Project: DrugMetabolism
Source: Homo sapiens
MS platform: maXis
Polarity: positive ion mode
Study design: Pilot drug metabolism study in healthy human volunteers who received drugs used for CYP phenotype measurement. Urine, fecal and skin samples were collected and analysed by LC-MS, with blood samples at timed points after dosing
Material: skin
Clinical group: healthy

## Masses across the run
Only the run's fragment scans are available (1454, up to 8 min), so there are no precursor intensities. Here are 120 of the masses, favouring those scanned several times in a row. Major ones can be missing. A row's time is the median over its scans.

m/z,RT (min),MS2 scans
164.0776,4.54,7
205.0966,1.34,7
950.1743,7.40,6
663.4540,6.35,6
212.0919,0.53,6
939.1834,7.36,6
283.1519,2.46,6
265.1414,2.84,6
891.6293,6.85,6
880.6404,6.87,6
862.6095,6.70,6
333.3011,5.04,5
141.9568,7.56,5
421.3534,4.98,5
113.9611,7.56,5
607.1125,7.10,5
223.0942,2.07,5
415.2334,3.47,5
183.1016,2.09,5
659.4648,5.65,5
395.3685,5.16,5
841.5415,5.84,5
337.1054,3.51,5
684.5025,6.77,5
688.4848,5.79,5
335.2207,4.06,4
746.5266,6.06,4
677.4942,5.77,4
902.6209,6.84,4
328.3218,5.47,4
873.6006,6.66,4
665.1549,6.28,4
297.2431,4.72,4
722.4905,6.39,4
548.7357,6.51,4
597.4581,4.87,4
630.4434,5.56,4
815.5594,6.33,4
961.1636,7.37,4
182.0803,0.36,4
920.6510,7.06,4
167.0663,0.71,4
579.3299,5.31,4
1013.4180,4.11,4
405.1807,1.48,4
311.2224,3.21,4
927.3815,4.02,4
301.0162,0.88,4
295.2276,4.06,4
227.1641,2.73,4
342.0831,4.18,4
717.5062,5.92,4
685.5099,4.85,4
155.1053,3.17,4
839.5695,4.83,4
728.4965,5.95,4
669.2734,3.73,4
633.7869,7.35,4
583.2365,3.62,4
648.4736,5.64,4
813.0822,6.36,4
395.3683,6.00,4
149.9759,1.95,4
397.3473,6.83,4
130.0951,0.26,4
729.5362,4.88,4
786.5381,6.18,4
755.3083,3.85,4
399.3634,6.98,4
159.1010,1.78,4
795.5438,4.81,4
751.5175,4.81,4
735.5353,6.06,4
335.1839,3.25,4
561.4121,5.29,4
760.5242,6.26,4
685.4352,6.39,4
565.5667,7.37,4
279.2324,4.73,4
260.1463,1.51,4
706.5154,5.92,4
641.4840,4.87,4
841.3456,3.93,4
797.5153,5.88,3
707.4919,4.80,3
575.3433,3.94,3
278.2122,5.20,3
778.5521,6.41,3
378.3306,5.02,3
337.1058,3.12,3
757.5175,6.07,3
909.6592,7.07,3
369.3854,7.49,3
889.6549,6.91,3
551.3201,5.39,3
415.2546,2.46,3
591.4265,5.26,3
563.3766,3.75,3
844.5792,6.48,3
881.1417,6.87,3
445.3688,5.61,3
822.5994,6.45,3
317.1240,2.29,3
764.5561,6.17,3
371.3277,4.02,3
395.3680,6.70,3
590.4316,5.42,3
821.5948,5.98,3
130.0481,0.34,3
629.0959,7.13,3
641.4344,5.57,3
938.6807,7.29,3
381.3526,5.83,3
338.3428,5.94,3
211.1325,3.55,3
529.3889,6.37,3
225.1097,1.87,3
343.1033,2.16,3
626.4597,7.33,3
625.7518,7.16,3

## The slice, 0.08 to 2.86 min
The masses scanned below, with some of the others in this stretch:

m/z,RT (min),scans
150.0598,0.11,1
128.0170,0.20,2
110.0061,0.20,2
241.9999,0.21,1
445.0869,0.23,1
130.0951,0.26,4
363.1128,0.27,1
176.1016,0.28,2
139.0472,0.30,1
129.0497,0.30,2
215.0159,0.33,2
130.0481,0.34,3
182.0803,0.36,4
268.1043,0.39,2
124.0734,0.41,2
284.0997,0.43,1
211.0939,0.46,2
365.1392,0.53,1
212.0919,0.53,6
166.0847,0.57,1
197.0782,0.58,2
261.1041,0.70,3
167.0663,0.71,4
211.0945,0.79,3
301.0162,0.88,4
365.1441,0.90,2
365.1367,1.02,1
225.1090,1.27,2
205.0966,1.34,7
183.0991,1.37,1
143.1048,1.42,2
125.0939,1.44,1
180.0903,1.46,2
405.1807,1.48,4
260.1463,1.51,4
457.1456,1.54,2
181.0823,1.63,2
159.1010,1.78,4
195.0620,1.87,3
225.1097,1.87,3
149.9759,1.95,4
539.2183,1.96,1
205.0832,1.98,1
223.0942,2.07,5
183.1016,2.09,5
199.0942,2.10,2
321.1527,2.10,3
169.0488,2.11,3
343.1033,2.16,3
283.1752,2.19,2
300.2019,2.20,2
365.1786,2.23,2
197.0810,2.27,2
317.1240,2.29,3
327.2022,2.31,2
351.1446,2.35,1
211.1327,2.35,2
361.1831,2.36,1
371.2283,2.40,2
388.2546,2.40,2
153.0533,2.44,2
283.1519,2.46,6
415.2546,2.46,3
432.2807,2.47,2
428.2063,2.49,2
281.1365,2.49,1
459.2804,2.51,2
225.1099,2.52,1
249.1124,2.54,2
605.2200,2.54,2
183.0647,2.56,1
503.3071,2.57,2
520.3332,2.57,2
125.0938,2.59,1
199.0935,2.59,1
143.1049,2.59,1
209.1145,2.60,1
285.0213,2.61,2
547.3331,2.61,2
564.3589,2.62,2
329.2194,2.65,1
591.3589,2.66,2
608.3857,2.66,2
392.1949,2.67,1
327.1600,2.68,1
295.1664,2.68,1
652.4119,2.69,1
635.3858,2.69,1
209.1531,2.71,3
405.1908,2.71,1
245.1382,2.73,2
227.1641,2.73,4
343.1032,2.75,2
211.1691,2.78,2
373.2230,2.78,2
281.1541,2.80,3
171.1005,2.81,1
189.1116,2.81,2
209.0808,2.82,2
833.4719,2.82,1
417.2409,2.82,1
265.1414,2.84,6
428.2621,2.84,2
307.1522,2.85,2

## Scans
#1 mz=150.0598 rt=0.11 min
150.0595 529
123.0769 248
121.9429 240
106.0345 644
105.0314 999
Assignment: Ion formula probably C7H10NaO2+. The selected precursor is its M+1 isotope peak.

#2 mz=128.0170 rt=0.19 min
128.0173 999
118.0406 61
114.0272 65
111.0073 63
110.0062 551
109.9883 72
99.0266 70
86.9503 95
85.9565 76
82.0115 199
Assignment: Ion formula C5H6NOS+; adduct and structure open. This scan alone may not settle the call.

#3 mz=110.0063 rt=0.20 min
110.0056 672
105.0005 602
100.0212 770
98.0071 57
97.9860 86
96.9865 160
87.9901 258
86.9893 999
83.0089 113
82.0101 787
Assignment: Ion formula C5H4NS+; adduct and structure open. This ion alone may not settle the call. Much of the strong signal is not assigned to this ion.

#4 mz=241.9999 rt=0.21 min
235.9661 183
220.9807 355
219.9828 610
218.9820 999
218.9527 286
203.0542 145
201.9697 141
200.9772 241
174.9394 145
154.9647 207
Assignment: Likely inorganic or metal-containing ion. This scan alone may not settle the call. Confidence 0.78.

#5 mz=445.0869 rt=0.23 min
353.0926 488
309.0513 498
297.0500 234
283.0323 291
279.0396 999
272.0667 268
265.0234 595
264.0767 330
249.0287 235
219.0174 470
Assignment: Likely metal adduct ion. Confidence 0.86.

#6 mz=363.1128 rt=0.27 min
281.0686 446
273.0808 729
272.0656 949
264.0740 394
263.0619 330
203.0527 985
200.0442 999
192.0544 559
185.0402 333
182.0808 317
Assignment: Ranked ion formulas (unconfirmed): C16H19N4O4S+, score 0.27.

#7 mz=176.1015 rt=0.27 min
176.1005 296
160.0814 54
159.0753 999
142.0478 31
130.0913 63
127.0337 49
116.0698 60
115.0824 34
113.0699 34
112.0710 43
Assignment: Likely Citrulline, NC(=O)NCCCC(N)C(=O)O (C6H13N3O3, [M+H]+). Confidence 0.71. Class: Carboxylic acids and derivatives. This scan alone may not settle the call.
Chance of each structure for C6H13N3O3 [M+H]+:
  0.71 Citrulline, NC(=O)NCCCC(N)C(=O)O
  0.29 none of these
Peak formulas, by exact mass:
  116.0698: C5H10NO2+ loss of CH4N2O
  159.0753: C6H11N2O3+ loss of NH3
  176.1005: C6H14N3O3+ (precursor)

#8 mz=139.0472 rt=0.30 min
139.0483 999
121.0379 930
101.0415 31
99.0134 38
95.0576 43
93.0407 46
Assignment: Ion formula probably C4H8N2NaO2+. Confidence 0.60.
Peak formulas, by exact mass:
  93.0407: C3H6N2Na+ loss of CH2O2
  95.0576: C3H8N2Na+ loss of CO2
  121.0379: C4H6N2NaO+ loss of H2O
  139.0483: C4H8N2NaO2+ (precursor)

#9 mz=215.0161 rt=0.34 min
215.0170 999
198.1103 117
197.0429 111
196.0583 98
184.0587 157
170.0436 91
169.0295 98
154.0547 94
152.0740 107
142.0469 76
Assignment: Ion formula C6H8NaO7+; adduct and structure open. This ion alone may not settle the call.

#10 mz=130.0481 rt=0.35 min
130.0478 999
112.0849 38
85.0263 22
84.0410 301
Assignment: Ion formula C3H9NNaO3+; adduct and structure open. This scan alone may not settle the call. Confidence 0.94.
Peak formulas, by exact mass:
  84.0410: C2H7NNaO+ loss of CH2O2
  85.0263: C2H6NaO2+ loss of CH3NO
  130.0478: C3H9NNaO3+ (precursor)

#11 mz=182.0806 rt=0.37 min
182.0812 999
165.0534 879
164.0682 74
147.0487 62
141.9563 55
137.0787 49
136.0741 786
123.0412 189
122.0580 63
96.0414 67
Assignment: Tyrosine, NC(Cc1ccc(O)cc1)C(=O)O; C9H11NO3, [M+H]+. No standard was run. Confidence 0.91. Class: Carboxylic acids and derivatives. This scan alone may not settle the call.
Chance of each structure for C9H11NO3 [M+H]+:
  0.91 Tyrosine, NC(Cc1ccc(O)cc1)C(=O)O
  0.09 none of these
Peak formulas, by exact mass:
  122.0580: C7H8NO+ loss of C2H4O2
  136.0741: C8H10NO+ tyrosine immonium
  164.0682: C9H10NO2+ loss of H2O
  165.0534: C9H9O3+ loss of NH3
  182.0812: C9H12NO3+ (precursor)

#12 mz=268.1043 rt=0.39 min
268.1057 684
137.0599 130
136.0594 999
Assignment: C10H14N5O4+; most likely C10H13N5O4 as [M+H]+. No structure assigned. Confidence 0.87. Class: Purine nucleosides.
Chance of each structure for C10H13N5O4 [M+H]+:
  0.20 Adenosine, Nc1ncnc2c1ncn2C1OC(CO)C(O)C1O
  0.10 2-(6-aminopurin-9-yl)-5-methoxyoxolane-3,4-diol, COC1OC(n2cnc3c(N)ncnc32)C(O)C1O
  0.70 none of these

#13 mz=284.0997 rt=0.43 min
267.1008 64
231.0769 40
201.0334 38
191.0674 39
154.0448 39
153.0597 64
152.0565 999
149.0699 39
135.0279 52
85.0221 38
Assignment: C10H14N5O5+; most likely C10H13N5O5 as [M+H]+. No structure assigned. Confidence 0.84. Class: Purine nucleosides.
Peak formulas, by exact mass:
  152.0565: C5H6N5O+

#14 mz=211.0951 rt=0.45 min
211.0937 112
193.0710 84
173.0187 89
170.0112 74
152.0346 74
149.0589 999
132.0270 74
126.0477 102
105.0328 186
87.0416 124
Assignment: Ion formula probably C11H15O4+. Confidence 0.58.
Chance of each structure for C11H14O4 [M+H]+:
  0.43 2-(2-Hydroxyethoxy)ethyl benzoate, O=C(OCCOCCO)c1ccccc1
  0.57 none of these
Peak formulas, by exact mass:
  105.0328: C7H5O+
  149.0589: C9H9O2+ loss of C2H6O2
  211.0937: C11H15O4+ (precursor)

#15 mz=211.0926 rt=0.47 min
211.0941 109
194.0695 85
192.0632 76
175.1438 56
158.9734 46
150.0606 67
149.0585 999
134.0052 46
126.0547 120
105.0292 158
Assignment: Ion formula probably C9H16NaO4+. This scan alone may not settle the call.

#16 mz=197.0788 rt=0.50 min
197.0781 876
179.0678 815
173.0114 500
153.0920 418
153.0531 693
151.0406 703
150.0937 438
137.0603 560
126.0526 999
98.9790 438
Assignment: Ion formula probably C10H13O4+. The call may need more than this one scan. Much of the strong signal is not assigned to this ion.

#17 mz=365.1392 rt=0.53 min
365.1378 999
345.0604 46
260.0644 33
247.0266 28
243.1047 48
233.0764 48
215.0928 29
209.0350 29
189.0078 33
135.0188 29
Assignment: Ion formula probably C20H22NaO5+. This ion alone may not settle the call.

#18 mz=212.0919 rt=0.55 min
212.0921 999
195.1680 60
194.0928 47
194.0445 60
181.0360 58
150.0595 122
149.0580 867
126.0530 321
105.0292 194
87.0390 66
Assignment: Ion formula probably C10H14NO4+. Confidence 0.79.
Peak formulas, by exact mass:
  149.0580: C9H9O2+ loss of CH5NO2
  212.0921: C10H14NO4+ (precursor)

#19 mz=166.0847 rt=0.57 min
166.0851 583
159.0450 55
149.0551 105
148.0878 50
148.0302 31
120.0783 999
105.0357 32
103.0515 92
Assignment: Ion formula probably C9H12NO2+. This scan alone may not settle the call.

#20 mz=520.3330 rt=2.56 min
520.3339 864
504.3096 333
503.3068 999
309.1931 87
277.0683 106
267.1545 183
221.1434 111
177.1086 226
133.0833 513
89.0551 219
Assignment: Ion formula probably C22H50NO12+. This scan alone may not settle the call.

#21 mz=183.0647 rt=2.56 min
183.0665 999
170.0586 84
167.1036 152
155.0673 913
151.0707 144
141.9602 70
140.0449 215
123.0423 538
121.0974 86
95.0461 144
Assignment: Ion formula C9H11O4+; adduct and structure open. This scan alone may not settle the call.

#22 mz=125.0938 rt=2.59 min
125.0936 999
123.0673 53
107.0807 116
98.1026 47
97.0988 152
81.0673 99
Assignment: Ion formula probably C6H14NaO+. This scan alone may not settle the call.

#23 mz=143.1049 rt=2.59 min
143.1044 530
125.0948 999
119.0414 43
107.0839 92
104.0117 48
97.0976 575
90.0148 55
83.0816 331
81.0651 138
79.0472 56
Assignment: Ion formula C8H15O2+; adduct and structure open. This scan alone may not settle the call.

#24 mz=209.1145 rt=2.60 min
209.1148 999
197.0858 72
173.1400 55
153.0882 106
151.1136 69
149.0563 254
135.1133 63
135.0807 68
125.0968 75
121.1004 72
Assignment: Ion formula probably C10H18NaO3+. The call may need more than this one scan.

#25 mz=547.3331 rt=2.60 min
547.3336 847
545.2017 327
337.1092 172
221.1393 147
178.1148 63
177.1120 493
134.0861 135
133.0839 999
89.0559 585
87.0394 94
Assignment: Likely dodecaethylene glycol, OCCOCCOCCOCCOCCOCCOCCOCCOCCOCCOCCOCCO (C24H50O13, [M+H]+). Confidence 0.79. Class: Organooxygen compounds.
Chance of each structure for C24H50O13 [M+H]+:
  0.79 dodecaethylene glycol, OCCOCCOCCOCCOCCOCCOCCOCCOCCOCCOCCOCCO
  0.21 none of these
Peak formulas, by exact mass:
  133.0839: C6H13O3+
  177.1120: C8H17O4+
  221.1393: C10H21O5+
  547.3336: C24H51O13+ (precursor)

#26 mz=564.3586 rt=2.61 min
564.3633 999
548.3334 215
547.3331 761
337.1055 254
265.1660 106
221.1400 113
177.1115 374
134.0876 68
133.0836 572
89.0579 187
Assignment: Comes out with scan 25, and the two masses fit one molecule, C24H50O13, as [M+H]+ there and [M+NH4]+ here. From this scan alone: Neutral losses: NH3 to 547.3331. By mass alone: 89.0579 C4H9O2+. Commonly read as 89.0579 (polyethylene glycol unit), though other structures fit. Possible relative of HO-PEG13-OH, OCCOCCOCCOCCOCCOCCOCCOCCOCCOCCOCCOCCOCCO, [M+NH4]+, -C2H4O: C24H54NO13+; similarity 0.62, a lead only.

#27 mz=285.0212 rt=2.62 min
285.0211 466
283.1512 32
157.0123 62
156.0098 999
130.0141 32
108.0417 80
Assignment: Likely Sulfachloropyridazine, Nc1ccc(S(=O)(=O)Nc2ccc(Cl)nn2)cc1 (C10H9ClN4O2S, [M+H]+). Confidence 0.90. Class: Benzene and substituted derivatives.
Chance of each structure for C10H9ClN4O2S [M+H]+:
  0.90 Sulfachloropyridazine, Nc1ccc(S(=O)(=O)Nc2ccc(Cl)nn2)cc1
  0.04 Sulfaclozine, Nc1ccc(S(=O)(=O)Nc2cncc(Cl)n2)cc1
  0.06 none of these
Peak formulas, by exact mass:
  156.0098: C6H6NO2S+
  285.0211: C10H10ClN4O2S+ (precursor)

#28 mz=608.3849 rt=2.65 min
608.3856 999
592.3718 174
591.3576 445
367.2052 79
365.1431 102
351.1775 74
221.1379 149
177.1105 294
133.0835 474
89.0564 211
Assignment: Ion formula C26H58NO14+; adduct and structure open. This scan alone may not settle the call.

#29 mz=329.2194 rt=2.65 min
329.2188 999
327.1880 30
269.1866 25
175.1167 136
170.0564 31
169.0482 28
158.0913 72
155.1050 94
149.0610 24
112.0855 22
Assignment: C15H29N4O4+; most likely C15H28N4O4 as [M+H]+. No structure assigned. Confidence 0.84. Class: Carboxylic acids and derivatives.
Chance of each structure for C15H28N4O4 [M+H]+:
  0.06 CC(=O)CCCCCCC(=O)NC(CCCN=C(N)N)C(=O)O
  0.03 N=C(N)NCCCC(NC(=O)CCCCCCCC=O)C(=O)O (in silico)
  0.03 CCCCCC(=O)CCC(=O)NC(CCCNC(=N)N)C(=O)O (in silico)
  0.88 none of these
Peak formulas, by exact mass:
  112.0855: C5H10N3+
  155.1050: C9H15O2+
  158.0913: C6H12N3O2+
  169.0482: C8H9O4+
  175.1167: C6H15N4O2+
  269.1866: C14H25N2O3+ loss of CH4N2O
  329.2188: C15H29N4O4+ (precursor)

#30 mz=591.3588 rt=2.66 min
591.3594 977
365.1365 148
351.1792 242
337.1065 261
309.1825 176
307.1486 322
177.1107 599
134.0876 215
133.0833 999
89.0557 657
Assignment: Ion formula probably C26H55O14+. Much of the strong signal is not assigned to this ion.

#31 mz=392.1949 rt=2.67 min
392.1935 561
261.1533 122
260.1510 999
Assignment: C18H26N5O5+; most likely C18H25N5O5 as [M+H]+. No structure assigned. Confidence 0.90. Class: Purine nucleosides. This scan alone may not settle the call.
Chance of each structure for C18H25N5O5 [M+H]+:
  0.17 CCCCCC(O)c1cnc2c3ncn(C4OC(CO)C(O)C4O)c3ncn12 (in silico)
  0.10 CCCCCC(O)C#Cc1nc(N)c2ncn(C3OC(CO)C(O)C3O)c2n1
  0.73 none of these
Peak formulas, by exact mass:
  260.1510: C13H18N5O+
  392.1935: C18H26N5O5+ (precursor)

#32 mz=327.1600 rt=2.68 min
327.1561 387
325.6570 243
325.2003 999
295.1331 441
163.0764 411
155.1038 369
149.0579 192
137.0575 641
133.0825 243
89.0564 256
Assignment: Ion formula probably C20H23O4+.

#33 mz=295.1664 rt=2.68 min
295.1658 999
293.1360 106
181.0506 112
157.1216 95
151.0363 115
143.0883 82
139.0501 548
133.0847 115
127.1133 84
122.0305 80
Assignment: Ion formula probably C15H23N2O4+. This scan alone may not settle the call. Confidence 0.77.
Peak formulas, by exact mass:
  139.0501: C6H7N2O2+
  157.1216: C9H17O2+
  295.1658: C15H23N2O4+ (precursor)

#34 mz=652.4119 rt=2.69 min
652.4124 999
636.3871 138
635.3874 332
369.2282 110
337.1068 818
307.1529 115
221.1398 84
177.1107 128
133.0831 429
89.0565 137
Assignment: Ion formula C28H62NO15+; adduct and structure open.

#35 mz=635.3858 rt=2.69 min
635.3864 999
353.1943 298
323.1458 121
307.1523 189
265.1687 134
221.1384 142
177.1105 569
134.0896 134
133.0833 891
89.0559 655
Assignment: Ion formula probably C28H59O15+. This scan alone may not settle the call.

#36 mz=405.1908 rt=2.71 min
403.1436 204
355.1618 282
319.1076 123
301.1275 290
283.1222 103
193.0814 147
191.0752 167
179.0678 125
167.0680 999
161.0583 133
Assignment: C22H29O7+; most likely C22H28O7 as [M+H]+. No structure assigned. This scan alone may not settle the call. Confidence 0.72.
Chance of each structure for C22H28O7 [M+H]+:
  0.15 COc1cc(CCC(=O)CC(O)CCc2cc(OC)c(O)c(OC)c2)ccc1O
  0.85 none of these
Peak formulas, by exact mass:
  161.0583: C10H9O2+
  167.0680: C9H11O3+
  179.0678: C10H11O3+
  301.1275: C14H21O7+

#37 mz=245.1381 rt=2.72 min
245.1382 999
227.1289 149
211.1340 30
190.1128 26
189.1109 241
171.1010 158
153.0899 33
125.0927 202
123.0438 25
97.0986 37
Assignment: Ion formula C12H21O5+; adduct and structure open. Confidence 0.96.
Peak formulas, by exact mass:
  123.0438: C7H7O2+
  153.0899: C9H13O2+ loss of C3H8O3
  171.1010: C9H15O3+ loss of C3H6O2
  189.1109: C9H17O4+ loss of C3H4O
  227.1289: C12H19O4+ loss of H2O
  245.1382: C12H21O5+ (precursor)

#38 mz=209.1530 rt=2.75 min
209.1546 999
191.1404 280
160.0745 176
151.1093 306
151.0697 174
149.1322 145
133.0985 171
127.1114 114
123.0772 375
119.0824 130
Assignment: Ion formula C13H21O2+; adduct and structure open. This scan alone may not settle the call.

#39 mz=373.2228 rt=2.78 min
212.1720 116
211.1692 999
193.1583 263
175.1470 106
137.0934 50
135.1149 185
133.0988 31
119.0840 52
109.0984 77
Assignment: Tentatively CC1=C(CCC(C)OC2OC(CO)C(O)C(O)C2O)C(C)(C)CC(=O)C1 or a related isomer (C19H32O7, [M+H]+). Confidence 0.56. Class: Fatty Acyls.
Peak formulas, by exact mass:
  119.0840: C9H11+
  135.1149: C10H15+
  175.1470: C13H19+
  193.1583: C13H21O+
  211.1692: C13H23O2+

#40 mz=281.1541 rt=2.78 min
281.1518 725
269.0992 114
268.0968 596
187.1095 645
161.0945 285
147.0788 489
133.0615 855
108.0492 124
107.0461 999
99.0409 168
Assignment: Ion formula probably C19H21O2+. Much of the strong signal is not assigned to this ion.

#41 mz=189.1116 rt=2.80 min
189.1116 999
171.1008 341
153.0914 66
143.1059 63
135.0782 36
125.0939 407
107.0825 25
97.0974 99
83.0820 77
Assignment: [M+H]+ of Azelaic acid (C9H16O4); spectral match. O=C(O)CCCCCCCC(=O)O In shorthand, FA 9:1;O2. Compound class: Lipids and lipid-like molecules > Fatty Acyls.
Peak formulas, by exact mass:
  125.0939: C8H13O+ loss of CH2O2 + H2O
  135.0782: C9H11O+ loss of 3 H2O
  143.1059: C8H15O2+ loss of CH2O2
  153.0914: C9H13O2+ loss of 2 H2O
  171.1008: C9H15O3+ loss of H2O
  189.1116: C9H17O4+ (precursor)

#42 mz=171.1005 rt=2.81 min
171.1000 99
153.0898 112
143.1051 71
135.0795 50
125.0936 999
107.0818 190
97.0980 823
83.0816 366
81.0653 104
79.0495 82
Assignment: Comes out with scan 41, and the two masses fit one molecule, C9H16O4, as [M+H]+ there and [M+H-H2O]+ here. That would make the ion C9H15O3+.

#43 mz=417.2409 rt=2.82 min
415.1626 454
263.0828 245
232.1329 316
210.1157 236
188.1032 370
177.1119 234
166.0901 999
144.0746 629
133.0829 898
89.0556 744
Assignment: By mass alone: 144.0746 C5H10N3O2+.

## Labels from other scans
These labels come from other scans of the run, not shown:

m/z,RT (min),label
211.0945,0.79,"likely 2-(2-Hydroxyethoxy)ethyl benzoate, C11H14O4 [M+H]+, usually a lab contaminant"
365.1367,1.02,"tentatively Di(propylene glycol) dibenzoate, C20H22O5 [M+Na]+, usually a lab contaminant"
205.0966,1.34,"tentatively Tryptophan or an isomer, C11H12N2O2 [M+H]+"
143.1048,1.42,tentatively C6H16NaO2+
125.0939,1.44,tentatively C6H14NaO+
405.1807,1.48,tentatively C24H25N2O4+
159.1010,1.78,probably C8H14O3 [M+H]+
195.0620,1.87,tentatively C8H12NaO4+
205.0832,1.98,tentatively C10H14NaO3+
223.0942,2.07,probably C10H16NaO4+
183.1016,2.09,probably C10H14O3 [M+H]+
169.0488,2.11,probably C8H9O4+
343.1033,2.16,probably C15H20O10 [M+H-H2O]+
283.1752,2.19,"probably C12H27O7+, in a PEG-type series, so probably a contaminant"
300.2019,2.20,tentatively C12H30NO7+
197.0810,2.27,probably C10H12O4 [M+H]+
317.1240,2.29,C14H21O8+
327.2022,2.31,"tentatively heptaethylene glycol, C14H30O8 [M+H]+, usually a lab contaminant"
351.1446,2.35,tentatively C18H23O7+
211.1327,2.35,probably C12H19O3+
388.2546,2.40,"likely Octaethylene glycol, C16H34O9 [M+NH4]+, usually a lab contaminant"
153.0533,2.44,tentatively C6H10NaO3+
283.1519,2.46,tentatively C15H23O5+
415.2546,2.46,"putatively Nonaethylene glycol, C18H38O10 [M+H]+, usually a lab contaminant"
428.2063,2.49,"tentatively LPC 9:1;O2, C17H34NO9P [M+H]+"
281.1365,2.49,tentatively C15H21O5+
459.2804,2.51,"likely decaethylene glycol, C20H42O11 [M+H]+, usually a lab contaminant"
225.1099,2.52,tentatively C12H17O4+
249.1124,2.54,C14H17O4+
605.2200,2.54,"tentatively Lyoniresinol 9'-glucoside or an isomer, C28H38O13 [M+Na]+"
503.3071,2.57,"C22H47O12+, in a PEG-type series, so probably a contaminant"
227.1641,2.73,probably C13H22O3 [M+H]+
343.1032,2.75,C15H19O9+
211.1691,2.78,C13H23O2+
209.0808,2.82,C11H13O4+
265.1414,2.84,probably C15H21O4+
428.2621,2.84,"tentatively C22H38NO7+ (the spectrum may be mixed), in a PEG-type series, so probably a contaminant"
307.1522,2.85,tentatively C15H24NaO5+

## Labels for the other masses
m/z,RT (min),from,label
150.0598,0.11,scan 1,perhaps an isotope peak of C7H10NaO2+
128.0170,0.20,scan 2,probably C5H6NOS+
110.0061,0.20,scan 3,probably C5H4NS+ (the spectrum may be mixed)
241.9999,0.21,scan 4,probably an inorganic or metal-containing ion
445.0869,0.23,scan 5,probably a metal adduct ion
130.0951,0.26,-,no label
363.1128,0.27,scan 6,no label
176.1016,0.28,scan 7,"likely Citrulline, C6H13N3O3 [M+H]+"
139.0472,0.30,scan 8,tentatively C4H8N2NaO2+
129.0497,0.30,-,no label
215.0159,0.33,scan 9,probably C6H8NaO7+
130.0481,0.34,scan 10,probably C3H9NNaO3+
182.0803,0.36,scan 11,"likely Tyrosine, C9H11NO3 [M+H]+"
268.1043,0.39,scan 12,probably C10H13N5O4 [M+H]+
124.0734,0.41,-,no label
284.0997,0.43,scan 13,probably C10H13N5O5 [M+H]+
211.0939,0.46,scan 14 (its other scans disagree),tentatively C11H15O4+
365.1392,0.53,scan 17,tentatively C20H22NaO5+
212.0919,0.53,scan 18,tentatively C10H14NO4+
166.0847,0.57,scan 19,tentatively C9H12NO2+
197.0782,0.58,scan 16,tentatively C10H13O4+ (the spectrum may be mixed)
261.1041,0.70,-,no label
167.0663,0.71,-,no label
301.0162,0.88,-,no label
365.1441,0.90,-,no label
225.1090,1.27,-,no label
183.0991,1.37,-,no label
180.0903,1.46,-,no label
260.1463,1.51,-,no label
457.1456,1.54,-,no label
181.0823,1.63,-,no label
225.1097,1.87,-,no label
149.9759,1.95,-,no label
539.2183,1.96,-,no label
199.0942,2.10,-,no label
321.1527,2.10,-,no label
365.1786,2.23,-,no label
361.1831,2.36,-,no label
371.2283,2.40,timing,"probably [M+H]+ of the molecule that gives 388.2546 (likely Octaethylene glycol), usually a lab contaminant"
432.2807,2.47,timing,"probably [M+NH4]+ of the molecule that gives 415.2546 (putatively Nonaethylene glycol), usually a lab contaminant"
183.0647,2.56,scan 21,probably C9H11O4+
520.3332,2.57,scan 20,tentatively C22H50NO12+
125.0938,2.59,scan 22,tentatively C6H14NaO+
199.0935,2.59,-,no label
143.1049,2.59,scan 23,probably C8H15O2+
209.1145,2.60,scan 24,tentatively C10H18NaO3+
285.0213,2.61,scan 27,"likely Sulfachloropyridazine, C10H9ClN4O2S [M+H]+, often an added standard"
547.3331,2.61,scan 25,"likely dodecaethylene glycol, C24H50O13 [M+H]+, usually a lab contaminant"
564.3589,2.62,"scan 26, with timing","probably [M+NH4]+ of the molecule that gives 547.3331 (likely dodecaethylene glycol), usually a lab contaminant"
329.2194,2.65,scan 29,probably C15H28N4O4 [M+H]+
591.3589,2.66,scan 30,"tentatively C26H55O14+ (the spectrum may be mixed), in a PEG-type series, so probably a contaminant"
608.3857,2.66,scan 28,probably C26H58NO14+
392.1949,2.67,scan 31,probably C18H25N5O5 [M+H]+
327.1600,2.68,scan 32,tentatively C20H23O4+
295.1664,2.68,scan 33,tentatively C15H23N2O4+
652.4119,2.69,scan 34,probably C28H62NO15+
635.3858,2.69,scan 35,"tentatively C28H59O15+, in a PEG-type series, so probably a contaminant"
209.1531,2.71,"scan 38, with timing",probably [M+H-H2O]+ of the molecule that gives 227.1641 (C13H22O3)
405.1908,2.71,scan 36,probably C22H28O7 [M+H]+
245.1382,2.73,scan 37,C12H21O5+
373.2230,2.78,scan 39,"tentatively CC1=C(CCC(C)OC2OC(CO)C(O)C(O)C2O)C(C)(C)CC(=O)C1 or an isomer, C19H32O7 [M+H]+"
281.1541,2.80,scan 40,tentatively C19H21O2+ (the spectrum may be mixed)
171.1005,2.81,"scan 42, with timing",probably [M+H-H2O]+ of the molecule that gives 189.1116 (putatively Azelaic acid)
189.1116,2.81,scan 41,"putatively Azelaic acid, C9H16O4 [M+H]+"
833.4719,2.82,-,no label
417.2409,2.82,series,"likely an ethoxylated polymer, in a series 44.026 Da apart in neutral mass"

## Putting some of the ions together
- At 2.40 min, 2 masses probably come from one molecule, likely Octaethylene glycol (C16H34O9), usually a lab contaminant: 388.2546 [M+NH4]+ and 371.2283 [M+H]+.
- At 2.46 min, 2 masses probably come from one molecule, putatively Nonaethylene glycol (C18H38O10), usually a lab contaminant: 415.2546 [M+H]+ and 432.2807 [M+NH4]+.
- At 2.61 min, 2 masses probably come from one molecule, likely dodecaethylene glycol (C24H50O13), usually a lab contaminant: 547.3331 [M+H]+ and 564.3589 [M+NH4]+.
- At 2.73 min, 2 masses probably come from one molecule, C13H22O3: 227.1641 [M+H]+ and 209.1531 [M+H-H2O]+.
- At 2.81 min, 2 masses probably come from one molecule, putatively Azelaic acid (C9H16O4): 189.1116 [M+H]+ and 171.1005 [M+H-H2O]+.